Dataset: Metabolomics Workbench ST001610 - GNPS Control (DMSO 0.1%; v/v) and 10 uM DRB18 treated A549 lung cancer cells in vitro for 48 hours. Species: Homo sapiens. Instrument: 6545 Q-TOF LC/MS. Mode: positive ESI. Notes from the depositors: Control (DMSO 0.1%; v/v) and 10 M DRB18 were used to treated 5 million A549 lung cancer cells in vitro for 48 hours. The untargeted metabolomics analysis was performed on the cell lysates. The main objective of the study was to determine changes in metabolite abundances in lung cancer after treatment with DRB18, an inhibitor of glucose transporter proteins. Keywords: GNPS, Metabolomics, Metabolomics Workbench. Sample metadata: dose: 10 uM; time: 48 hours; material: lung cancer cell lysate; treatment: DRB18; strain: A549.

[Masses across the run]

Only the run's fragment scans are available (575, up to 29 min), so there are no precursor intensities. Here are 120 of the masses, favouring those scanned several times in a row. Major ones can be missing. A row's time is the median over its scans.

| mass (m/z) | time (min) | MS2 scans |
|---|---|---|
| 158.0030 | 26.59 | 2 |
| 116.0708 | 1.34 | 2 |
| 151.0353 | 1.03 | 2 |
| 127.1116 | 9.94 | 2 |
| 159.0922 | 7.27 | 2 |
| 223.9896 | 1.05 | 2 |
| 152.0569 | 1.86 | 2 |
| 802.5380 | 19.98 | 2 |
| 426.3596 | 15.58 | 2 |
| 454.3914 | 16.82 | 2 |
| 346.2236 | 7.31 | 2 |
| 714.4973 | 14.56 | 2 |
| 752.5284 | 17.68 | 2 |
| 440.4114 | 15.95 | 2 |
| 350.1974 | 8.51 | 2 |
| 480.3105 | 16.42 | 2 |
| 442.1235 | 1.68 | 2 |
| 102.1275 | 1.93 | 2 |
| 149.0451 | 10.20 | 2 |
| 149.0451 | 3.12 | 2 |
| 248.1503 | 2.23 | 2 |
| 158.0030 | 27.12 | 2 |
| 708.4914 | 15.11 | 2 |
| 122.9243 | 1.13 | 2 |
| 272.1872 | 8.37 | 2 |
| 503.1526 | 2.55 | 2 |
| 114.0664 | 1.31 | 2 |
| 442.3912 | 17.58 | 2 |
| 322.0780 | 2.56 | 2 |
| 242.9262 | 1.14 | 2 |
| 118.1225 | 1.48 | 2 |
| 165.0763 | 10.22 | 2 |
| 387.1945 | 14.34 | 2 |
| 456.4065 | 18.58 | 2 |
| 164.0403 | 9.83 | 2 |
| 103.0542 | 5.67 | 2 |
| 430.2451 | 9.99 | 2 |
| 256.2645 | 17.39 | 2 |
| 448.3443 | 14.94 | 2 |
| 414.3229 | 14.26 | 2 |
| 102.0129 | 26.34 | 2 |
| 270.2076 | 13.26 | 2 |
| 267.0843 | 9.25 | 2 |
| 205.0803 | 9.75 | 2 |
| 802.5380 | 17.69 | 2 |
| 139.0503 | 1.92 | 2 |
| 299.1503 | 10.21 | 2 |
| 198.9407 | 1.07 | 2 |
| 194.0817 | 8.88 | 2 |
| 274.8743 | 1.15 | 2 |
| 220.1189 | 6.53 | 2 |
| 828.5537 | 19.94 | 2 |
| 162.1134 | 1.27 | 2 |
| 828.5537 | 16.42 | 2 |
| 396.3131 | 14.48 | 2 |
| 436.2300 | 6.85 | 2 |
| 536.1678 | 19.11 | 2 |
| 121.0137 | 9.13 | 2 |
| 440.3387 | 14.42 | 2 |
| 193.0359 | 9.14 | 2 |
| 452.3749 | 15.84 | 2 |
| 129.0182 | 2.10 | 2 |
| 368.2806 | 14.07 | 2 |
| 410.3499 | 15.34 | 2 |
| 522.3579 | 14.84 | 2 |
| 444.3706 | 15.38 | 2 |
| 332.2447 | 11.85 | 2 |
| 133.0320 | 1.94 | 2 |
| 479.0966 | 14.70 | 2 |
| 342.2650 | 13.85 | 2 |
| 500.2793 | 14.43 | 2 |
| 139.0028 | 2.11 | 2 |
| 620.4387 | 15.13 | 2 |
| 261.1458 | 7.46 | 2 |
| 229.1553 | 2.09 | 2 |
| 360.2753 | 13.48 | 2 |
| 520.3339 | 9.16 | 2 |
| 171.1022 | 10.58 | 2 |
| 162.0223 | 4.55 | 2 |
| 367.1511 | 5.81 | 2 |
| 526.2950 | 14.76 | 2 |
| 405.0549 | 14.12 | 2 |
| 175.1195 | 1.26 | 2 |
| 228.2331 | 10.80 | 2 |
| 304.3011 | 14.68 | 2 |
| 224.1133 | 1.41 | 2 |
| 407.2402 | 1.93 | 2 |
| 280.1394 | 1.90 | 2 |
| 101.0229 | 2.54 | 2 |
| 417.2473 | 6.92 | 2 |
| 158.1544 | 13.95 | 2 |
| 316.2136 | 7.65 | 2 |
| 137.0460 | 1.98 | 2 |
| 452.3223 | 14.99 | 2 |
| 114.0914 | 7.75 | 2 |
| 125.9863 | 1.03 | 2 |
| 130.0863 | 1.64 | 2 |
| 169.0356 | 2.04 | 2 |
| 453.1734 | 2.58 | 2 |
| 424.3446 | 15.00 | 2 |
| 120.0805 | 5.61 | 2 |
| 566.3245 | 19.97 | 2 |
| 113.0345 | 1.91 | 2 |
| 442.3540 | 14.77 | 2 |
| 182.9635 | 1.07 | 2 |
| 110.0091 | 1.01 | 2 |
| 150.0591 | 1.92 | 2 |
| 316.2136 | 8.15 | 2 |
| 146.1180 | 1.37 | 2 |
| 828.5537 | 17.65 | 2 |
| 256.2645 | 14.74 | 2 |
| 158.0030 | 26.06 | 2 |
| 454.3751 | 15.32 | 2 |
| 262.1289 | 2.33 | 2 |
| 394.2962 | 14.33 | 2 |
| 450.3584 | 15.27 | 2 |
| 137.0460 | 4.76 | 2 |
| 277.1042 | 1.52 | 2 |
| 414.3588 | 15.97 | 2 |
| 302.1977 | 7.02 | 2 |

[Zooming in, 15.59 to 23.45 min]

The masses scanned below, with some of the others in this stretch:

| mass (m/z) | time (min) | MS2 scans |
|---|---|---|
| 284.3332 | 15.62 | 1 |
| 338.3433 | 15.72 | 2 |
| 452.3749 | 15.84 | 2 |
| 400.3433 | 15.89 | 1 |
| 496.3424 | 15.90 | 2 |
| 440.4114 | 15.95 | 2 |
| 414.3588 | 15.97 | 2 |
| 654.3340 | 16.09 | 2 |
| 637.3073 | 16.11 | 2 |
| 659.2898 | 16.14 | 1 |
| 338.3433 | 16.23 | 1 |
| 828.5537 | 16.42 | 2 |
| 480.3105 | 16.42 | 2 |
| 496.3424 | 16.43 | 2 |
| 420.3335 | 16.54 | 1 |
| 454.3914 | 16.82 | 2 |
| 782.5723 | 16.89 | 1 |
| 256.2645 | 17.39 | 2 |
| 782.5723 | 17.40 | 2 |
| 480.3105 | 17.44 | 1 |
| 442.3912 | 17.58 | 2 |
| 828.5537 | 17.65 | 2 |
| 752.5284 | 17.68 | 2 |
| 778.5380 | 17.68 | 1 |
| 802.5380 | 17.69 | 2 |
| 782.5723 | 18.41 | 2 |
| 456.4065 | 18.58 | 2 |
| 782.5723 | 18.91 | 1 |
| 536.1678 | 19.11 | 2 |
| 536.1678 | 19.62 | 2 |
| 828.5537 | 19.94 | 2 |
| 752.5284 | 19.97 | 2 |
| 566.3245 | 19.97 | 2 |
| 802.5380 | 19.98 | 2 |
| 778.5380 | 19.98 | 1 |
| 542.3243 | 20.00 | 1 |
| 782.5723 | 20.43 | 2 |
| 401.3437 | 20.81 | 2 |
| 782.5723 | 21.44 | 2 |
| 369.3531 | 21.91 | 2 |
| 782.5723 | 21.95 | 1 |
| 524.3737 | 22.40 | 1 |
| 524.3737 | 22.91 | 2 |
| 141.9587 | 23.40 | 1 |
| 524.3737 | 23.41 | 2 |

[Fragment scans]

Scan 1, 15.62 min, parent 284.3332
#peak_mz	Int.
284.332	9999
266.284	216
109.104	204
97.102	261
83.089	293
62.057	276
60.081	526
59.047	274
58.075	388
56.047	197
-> Tentative composition C19H42N+.

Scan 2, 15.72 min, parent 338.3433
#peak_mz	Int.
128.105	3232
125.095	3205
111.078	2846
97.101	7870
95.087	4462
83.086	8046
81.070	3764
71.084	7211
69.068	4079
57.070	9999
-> A weak lead: FA 22:1 amide, C22H43NO, [M+H]+.
Fragment ions:
  57.070 = C4H9+
  81.070 = C6H9+
  83.086 = C6H11+
  97.101 = C7H13+
  125.095 = C8H13O+

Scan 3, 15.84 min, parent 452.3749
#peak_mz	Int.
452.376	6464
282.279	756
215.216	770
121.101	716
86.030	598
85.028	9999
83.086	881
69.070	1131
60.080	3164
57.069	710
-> The ion is C27H50NO4+. Class: Fatty Acyls.
Fragment ions:
  57.069 = C4H9+
  69.070 = C5H9+
  83.086 = C6H11+
  85.028 = C4H5O2+
  121.101 = C9H13+
  282.279 = C18H36NO+
  452.376 = precursor

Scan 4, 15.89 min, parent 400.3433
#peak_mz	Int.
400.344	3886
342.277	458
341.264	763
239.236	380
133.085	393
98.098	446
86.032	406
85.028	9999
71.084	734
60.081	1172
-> Tentative composition C23H46NO4+. The call may need more than this one scan.
Fragment ions:
  60.081 = C3H10N+
  85.028 = C4H5O2+
  400.344 = precursor

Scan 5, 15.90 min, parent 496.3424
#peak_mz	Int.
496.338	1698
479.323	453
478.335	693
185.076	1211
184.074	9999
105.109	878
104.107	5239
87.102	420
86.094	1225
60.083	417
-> Level 3: LPC 16:0 | C24H50NO7P | [M+H]+. Branching and the place of the chain on the backbone are not determined.
Fragment ions:
  104.107 = C5H14NO+
  184.074 = C5H15NO4P+
  496.338 = precursor

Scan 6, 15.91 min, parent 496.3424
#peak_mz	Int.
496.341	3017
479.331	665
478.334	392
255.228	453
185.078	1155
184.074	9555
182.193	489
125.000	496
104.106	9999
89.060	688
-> lysophosphatidylcholine; LPC 16:0; C24H50NO7P; [M+H]+.
Fragment ions:
  104.106 = C5H14NO+
  125.000 = C2H6O4P+
  184.074 = C5H15NO4P+
  496.341 = precursor

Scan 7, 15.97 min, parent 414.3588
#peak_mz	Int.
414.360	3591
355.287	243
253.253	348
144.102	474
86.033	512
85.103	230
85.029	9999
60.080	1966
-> The ion is C24H48NO4+. Class: Fatty Acyls.
Fragment ions:
  60.080 = C3H10N+
  85.029 = C4H5O2+
  144.102 = C7H14NO2+
  414.360 = precursor

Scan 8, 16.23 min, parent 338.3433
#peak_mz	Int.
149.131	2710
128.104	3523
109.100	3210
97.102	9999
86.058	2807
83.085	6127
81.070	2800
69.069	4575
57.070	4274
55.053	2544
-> The ion is C22H44NO+.

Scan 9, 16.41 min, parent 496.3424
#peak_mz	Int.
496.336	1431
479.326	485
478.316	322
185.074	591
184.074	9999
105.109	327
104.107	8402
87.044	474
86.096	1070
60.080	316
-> lysophosphatidylcholine; LPC 16:0; C24H50NO7P; [M+H]+.
Fragment ions:
  86.096 = C5H12N+
  87.044 = C4H7O2+
  104.107 = C5H14NO+
  184.074 = C5H15NO4P+
  496.336 = precursor

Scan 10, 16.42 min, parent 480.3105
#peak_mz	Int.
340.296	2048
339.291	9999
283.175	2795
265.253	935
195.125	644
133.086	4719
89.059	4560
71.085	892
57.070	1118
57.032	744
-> Lipid: LPE 18:1 (C23H46NO7P, [M+H]+).
Fragment ions:
  57.070 = C4H9+
  71.085 = C5H11+
  89.059 = C4H9O2+
  133.086 = C6H13O3+
  265.253 = C18H33O+
  339.291 = C21H39O3+

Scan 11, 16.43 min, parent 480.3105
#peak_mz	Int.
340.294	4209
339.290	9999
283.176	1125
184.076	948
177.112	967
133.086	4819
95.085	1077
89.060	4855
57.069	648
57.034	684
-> The ion is C23H47NO7P+. Class: Glycerophospholipids.
Fragment ions:
  57.034 = C3H5O+
  57.069 = C4H9+
  89.060 = C4H9O2+
  95.085 = C7H11+
  133.086 = C6H13O3+
  177.112 = C8H17O4+
  184.076 = C12H10NO+
  339.290 = C21H39O3+

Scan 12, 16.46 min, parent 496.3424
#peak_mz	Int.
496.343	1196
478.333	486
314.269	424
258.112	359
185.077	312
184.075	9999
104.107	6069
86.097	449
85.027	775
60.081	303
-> lysophosphatidylcholine; LPC 16:0; C24H50NO7P; [M+H]+.
Fragment ions:
  86.097 = C5H12N+
  104.107 = C5H14NO+
  184.075 = C12H10NO+
  314.269 = C18H36NO3+
  496.343 = precursor

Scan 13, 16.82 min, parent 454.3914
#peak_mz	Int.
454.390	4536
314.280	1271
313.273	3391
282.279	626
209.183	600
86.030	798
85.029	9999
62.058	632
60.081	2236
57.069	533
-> Level 3: CAR 20:1 | C27H51NO4 | [M+H]+. Double-bond position and branching are not determined.
Fragment ions:
  57.069 = C4H9+
  60.081 = C3H10N+
  85.029 = C4H5O2+
  282.279 = C18H36NO+
  313.273 = C19H37O3+
  454.390 = precursor

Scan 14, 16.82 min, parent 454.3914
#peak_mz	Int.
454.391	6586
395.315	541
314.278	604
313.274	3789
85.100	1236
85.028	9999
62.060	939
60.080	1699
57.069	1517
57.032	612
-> Fragments are those of a acylcarnitine. Mass fits CAR 20:1, C27H51NO4, as [M+H]+.
Fragment ions:
  57.069 = C4H9+
  60.080 = C3H10N+
  62.060 = C2H8NO+
  85.028 = C4H5O2+
  313.274 = C19H37O3+
  395.315 = C24H43O4+ loss of C3H9N
  454.391 = precursor

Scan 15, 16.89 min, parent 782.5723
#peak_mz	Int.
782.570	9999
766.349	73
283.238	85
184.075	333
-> Likely formula C44H80NO8P ([M+H]+, ion C44H81NO8P+).
Fragment ions:
  184.075 = C12H10NO+
  782.570 = precursor

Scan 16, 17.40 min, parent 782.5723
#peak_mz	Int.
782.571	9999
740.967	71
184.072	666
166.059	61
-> The ion is C44H81NO8P+. Class: Glycerophospholipids.

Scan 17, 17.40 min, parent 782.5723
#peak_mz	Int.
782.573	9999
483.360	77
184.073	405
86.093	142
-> Likely formula C44H80NO8P ([M+H]+, ion C44H81NO8P+).
Fragment ions:
  184.073 = C5H15NO4P+
  483.360 = C28H52O4P+
  782.573 = precursor

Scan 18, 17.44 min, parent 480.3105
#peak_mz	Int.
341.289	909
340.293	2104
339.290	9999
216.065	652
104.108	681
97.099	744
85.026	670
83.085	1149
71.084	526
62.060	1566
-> [M+H]+ of LPE 18:1, C23H46NO7P (rule-based lipid annotation).
Fragment ions:
  62.060 = C2H8NO+
  83.085 = C6H11+
  339.290 = C21H39O3+

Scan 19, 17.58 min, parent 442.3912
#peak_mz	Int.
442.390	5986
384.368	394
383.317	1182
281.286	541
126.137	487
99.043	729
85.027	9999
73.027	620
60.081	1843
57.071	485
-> Fragments are those of a acylcarnitine. Mass fits CAR 19:0, C26H51NO4, as [M+H]+.
Fragment ions:
  60.081 = C3H10N+
  99.043 = C5H7O2+
  383.317 = C23H43O4+ loss of C3H9N
  442.390 = precursor

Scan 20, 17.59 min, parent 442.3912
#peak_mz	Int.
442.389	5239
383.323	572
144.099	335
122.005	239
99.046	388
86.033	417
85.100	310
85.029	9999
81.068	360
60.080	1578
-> Fragments with one fitting formula: 85.029 C4H5O2+. Tentative formulas, best first: C26H52NO4+ 0.48. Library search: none.

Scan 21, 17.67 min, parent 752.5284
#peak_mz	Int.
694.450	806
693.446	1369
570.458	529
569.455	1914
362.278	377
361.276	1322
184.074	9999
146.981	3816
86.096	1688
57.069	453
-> The ion is C40H76NNaO8P+. Class: Glycerophospholipids.
Fragment ions:
  57.069 = C4H9+
  86.096 = C5H12N+
  146.981 = C2H5NaO4P+
  693.446 = C37H67NaO8P+ loss of C3H9N

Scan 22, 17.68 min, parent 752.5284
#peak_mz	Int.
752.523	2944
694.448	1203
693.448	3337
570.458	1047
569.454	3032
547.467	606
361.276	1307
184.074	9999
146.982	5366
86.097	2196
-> The ion is C40H76NNaO8P+. Class: Glycerophospholipids.
Fragment ions:
  86.097 = C5H12N+
  146.982 = C2H5NaO4P+
  693.448 = C37H67NaO8P+ loss of C3H9N
  752.523 = precursor

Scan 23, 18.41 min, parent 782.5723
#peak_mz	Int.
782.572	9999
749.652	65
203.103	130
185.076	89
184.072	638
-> Likely the lipid PC 36:4 (C44H80NO8P, [M+H]+).
Fragment ions:
  184.072 = C5H15NO4P+
  782.572 = precursor

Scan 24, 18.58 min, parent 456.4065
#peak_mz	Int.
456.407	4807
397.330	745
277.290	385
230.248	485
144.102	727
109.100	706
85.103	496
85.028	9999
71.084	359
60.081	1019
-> acylcarnitine; CAR 20:0; C27H53NO4; [M+H]+.
Fragment ions:
  60.081 = C3H10N+
  85.028 = C4H5O2+
  109.100 = C8H13+
  144.102 = C7H14NO2+
  230.248 = C14H32NO+
  397.330 = C24H45O4+ loss of C3H9N
  456.407 = precursor

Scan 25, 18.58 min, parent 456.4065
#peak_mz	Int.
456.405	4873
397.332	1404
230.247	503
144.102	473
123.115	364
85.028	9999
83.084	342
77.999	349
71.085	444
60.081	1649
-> acylcarnitine; CAR 20:0; C27H53NO4; [M+H]+.
Fragment ions:
  60.081 = C3H10N+
  85.028 = C4H5O2+
  144.102 = C7H14NO2+
  230.247 = C14H32NO+
  397.332 = C24H45O4+ loss of C3H9N
  456.405 = precursor

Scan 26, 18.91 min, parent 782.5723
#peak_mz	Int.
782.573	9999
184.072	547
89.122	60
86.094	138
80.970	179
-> The ion is C44H81NO8P+.

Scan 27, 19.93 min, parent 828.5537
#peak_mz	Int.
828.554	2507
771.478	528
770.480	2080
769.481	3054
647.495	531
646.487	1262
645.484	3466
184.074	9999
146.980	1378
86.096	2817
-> Tentative composition C46H80NNaO8P+. Class: Glycerophospholipids.
Fragment ions:
  86.096 = C5H12N+
  769.481 = C43H71NaO8P+ loss of C3H9N
  828.554 = precursor

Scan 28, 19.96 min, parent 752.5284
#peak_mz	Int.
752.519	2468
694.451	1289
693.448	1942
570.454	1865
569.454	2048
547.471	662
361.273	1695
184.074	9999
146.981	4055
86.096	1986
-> The ion is C40H76NNaO8P+. Class: Glycerophospholipids.
Fragment ions:
  86.096 = C5H12N+
  146.981 = C2H5NaO4P+
  693.448 = C37H67NaO8P+ loss of C3H9N
  752.519 = precursor

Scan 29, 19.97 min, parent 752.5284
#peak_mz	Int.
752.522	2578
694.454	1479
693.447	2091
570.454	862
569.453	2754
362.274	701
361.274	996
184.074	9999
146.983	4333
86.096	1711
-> The ion is C40H76NNaO8P+.
Fragment ions:
  86.096 = C5H12N+
  146.983 = C2H5NaO4P+
  361.274 = C23H37O3+
  693.447 = C37H67NaO8P+ loss of C3H9N
  694.454 = C37H68NaO8P+•
  752.522 = precursor

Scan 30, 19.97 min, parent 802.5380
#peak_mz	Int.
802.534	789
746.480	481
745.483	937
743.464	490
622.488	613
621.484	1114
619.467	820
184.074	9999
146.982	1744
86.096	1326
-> Likely the lipid PC 38:8 (C46H76NO8P, [M+H]+).
Fragment ions:
  86.096 = C5H12N+
  184.074 = C5H15NO4P+
  621.484 = C34H70O7P+
  743.464 = C43H68O8P+ loss of C3H9N
  802.534 = precursor

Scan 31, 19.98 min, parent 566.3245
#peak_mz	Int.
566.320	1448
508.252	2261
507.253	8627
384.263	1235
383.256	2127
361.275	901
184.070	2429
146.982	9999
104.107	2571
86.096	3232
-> Likely the lipid LPC 20:4 (C28H50NO7P, [M+Na]+).
Fragment ions:
  86.096 = C5H12N+
  104.107 = C5H14NO+
  146.982 = C2H5NaO4P+
  361.275 = C23H37O3+
  384.263 = C19H40NNaO3P+
  566.320 = precursor

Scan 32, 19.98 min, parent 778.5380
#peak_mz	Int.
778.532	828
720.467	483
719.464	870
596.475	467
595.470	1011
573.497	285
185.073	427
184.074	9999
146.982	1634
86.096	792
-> Lipid PC 36:6 (C44H76NO8P, [M+H]+); chains and positions are not fixed.
Fragment ions:
  86.096 = C5H12N+
  184.074 = C5H15NO4P+
  719.464 = C41H68O8P+ loss of C3H9N
  778.532 = precursor

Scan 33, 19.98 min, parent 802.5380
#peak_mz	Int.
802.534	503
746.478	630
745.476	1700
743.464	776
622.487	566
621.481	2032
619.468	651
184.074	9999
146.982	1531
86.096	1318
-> The ion is C44H78NNaO8P+. Class: Glycerophospholipids.
Fragment ions:
  86.096 = C5H12N+
  146.982 = C2H5NaO4P+
  743.464 = C41H69NaO8P+ loss of C3H9N
  745.476 = C41H71NaO8P+ loss of C3H7N
  802.534 = precursor

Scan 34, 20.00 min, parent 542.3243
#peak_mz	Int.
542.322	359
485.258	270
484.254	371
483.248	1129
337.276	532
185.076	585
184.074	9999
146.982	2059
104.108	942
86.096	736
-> Tentative composition C26H50NNaO7P+. Class: Glycerophospholipids.
Fragment ions:
  86.096 = C5H12N+
  104.108 = C5H14NO+
  146.982 = C2H5NaO4P+
  483.248 = C23H41NaO7P+ loss of C3H9N
  542.322 = precursor

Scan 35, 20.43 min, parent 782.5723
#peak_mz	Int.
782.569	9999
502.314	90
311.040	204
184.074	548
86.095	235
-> Likely formula C44H80NO8P ([M+H]+, ion C44H81NO8P+). Class: Glycerophospholipids. A better scan would help confirm this.
Fragment ions:
  184.074 = C5H15NO4P+
  782.569 = precursor

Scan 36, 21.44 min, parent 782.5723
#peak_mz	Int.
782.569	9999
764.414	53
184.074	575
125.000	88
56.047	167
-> Likely formula C44H80NO8P ([M+H]+, ion C44H81NO8P+). Class: Glycerophospholipids.
Fragment ions:
  125.000 = C2H6O4P+
  184.074 = C5H15NO4P+
  782.569 = precursor

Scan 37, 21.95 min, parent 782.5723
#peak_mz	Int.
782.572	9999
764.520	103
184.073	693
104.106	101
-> Likely formula C44H80NO8P ([M+H]+, ion C44H81NO8P+). Class: Glycerophospholipids.
Fragment ions:
  184.073 = C5H15NO4P+
  782.572 = precursor

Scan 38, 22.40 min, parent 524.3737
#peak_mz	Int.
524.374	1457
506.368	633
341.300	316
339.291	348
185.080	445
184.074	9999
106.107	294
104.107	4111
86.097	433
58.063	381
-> Lipid: LPC 18:0 (C26H54NO7P, [M+H]+).
Fragment ions:
  86.097 = C5H12N+
  104.107 = C5H14NO+
  524.374 = precursor

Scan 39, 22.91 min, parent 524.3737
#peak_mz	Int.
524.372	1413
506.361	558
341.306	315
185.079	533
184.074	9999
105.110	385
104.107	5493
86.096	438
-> LPC 18:0, C26H54NO7P, [M+H]+; lysophosphatidylcholine by its class-specific fragments.
Fragment ions:
  86.096 = C5H12N+
  104.107 = C5H14NO+
  184.074 = C5H15NO4P+
  506.361 = C26H53NO6P+ loss of H2O
  524.372 = precursor

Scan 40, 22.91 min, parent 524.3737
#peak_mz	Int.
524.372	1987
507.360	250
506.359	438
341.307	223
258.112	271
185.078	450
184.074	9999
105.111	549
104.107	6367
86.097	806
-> LPC 18:0, C26H54NO7P, [M+H]+; lysophosphatidylcholine by its class-specific fragments.
Fragment ions:
  86.097 = C5H12N+
  104.107 = C5H14NO+
  184.074 = C5H15NO4P+
  506.359 = C26H53NO6P+ loss of H2O
  524.372 = precursor

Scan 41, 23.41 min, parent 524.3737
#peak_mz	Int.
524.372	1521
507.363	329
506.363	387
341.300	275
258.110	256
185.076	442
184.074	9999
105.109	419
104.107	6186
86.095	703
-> lysophosphatidylcholine; LPC 18:0; C26H54NO7P; [M+H]+.
Fragment ions:
  104.107 = C5H14NO+
  184.074 = C5H15NO4P+
  524.372 = precursor

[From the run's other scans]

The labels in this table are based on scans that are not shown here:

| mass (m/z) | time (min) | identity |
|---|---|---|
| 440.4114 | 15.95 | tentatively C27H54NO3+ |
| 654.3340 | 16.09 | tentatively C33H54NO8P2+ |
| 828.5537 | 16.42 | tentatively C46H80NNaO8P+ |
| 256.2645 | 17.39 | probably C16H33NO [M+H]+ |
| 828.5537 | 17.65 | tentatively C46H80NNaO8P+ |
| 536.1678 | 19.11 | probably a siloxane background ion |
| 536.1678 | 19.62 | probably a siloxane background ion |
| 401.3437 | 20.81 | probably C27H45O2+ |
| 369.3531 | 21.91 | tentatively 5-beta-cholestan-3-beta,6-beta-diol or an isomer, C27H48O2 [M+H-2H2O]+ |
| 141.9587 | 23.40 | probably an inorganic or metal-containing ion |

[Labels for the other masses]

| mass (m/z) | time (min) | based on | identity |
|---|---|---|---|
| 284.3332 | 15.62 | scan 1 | tentatively C19H42N+ |
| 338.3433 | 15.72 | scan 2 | tentatively FA 22:1 amide, C22H43NO [M+H]+, usually a lab contaminant |
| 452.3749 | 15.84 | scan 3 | C27H50NO4+ |
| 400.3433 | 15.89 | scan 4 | tentatively C23H46NO4+ |
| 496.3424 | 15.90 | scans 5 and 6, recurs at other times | LPC 16:0, C24H50NO7P [M+H]+ (perhaps background, or a peak's tail) |
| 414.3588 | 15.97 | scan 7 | C24H48NO4+ |
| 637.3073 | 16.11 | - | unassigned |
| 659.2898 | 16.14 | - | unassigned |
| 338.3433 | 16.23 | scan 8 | probably C22H44NO+ |
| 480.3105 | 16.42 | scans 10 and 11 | LPE 18:1, C23H46NO7P [M+H]+ |
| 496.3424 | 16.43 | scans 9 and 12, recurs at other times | LPC 16:0, C24H50NO7P [M+H]+ (perhaps background, or a peak's tail) |
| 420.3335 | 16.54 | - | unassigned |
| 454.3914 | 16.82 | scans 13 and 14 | CAR 20:1, C27H51NO4 [M+H]+ |
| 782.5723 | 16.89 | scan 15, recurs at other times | probably C44H80NO8P [M+H]+ (perhaps background, or a peak's tail) |
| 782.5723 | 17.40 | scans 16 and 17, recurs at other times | probably C44H80NO8P [M+H]+ (perhaps background, or a peak's tail) |
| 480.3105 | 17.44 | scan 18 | LPE 18:1, C23H46NO7P [M+H]+ |
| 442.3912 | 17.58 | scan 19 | CAR 19:0, C26H51NO4 [M+H]+ |
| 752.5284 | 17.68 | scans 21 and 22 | C40H76NNaO8P+ |
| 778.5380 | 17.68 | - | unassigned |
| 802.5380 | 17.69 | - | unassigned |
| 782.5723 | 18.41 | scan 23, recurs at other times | likely PC 36:4, C44H80NO8P [M+H]+ (perhaps background, or a peak's tail) |
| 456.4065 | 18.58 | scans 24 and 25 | CAR 20:0, C27H53NO4 [M+H]+ |
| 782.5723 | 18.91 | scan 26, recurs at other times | probably C44H81NO8P+ (perhaps background, or a peak's tail) |
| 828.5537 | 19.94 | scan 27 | tentatively C46H80NNaO8P+ |
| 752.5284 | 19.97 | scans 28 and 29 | C40H76NNaO8P+ |
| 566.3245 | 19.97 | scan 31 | likely LPC 20:4, C28H50NO7P [M+Na]+ |
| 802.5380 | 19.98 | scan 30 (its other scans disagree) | likely PC 38:8, C46H76NO8P [M+H]+ |
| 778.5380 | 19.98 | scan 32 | PC 36:6, C44H76NO8P [M+H]+ |
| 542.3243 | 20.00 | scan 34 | tentatively C26H50NNaO7P+ |
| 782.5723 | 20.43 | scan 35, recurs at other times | probably C44H80NO8P [M+H]+ (perhaps background, or a peak's tail) |
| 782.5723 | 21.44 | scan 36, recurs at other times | probably C44H80NO8P [M+H]+ (perhaps background, or a peak's tail) |
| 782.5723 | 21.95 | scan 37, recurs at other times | probably C44H80NO8P [M+H]+ (perhaps background, or a peak's tail) |
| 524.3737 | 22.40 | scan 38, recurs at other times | LPC 18:0, C26H54NO7P [M+H]+ (perhaps background, or a peak's tail) |
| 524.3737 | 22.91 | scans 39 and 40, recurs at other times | LPC 18:0, C26H54NO7P [M+H]+ (perhaps background, or a peak's tail) |
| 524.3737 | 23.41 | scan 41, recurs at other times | LPC 18:0, C26H54NO7P [M+H]+ (perhaps background, or a peak's tail) |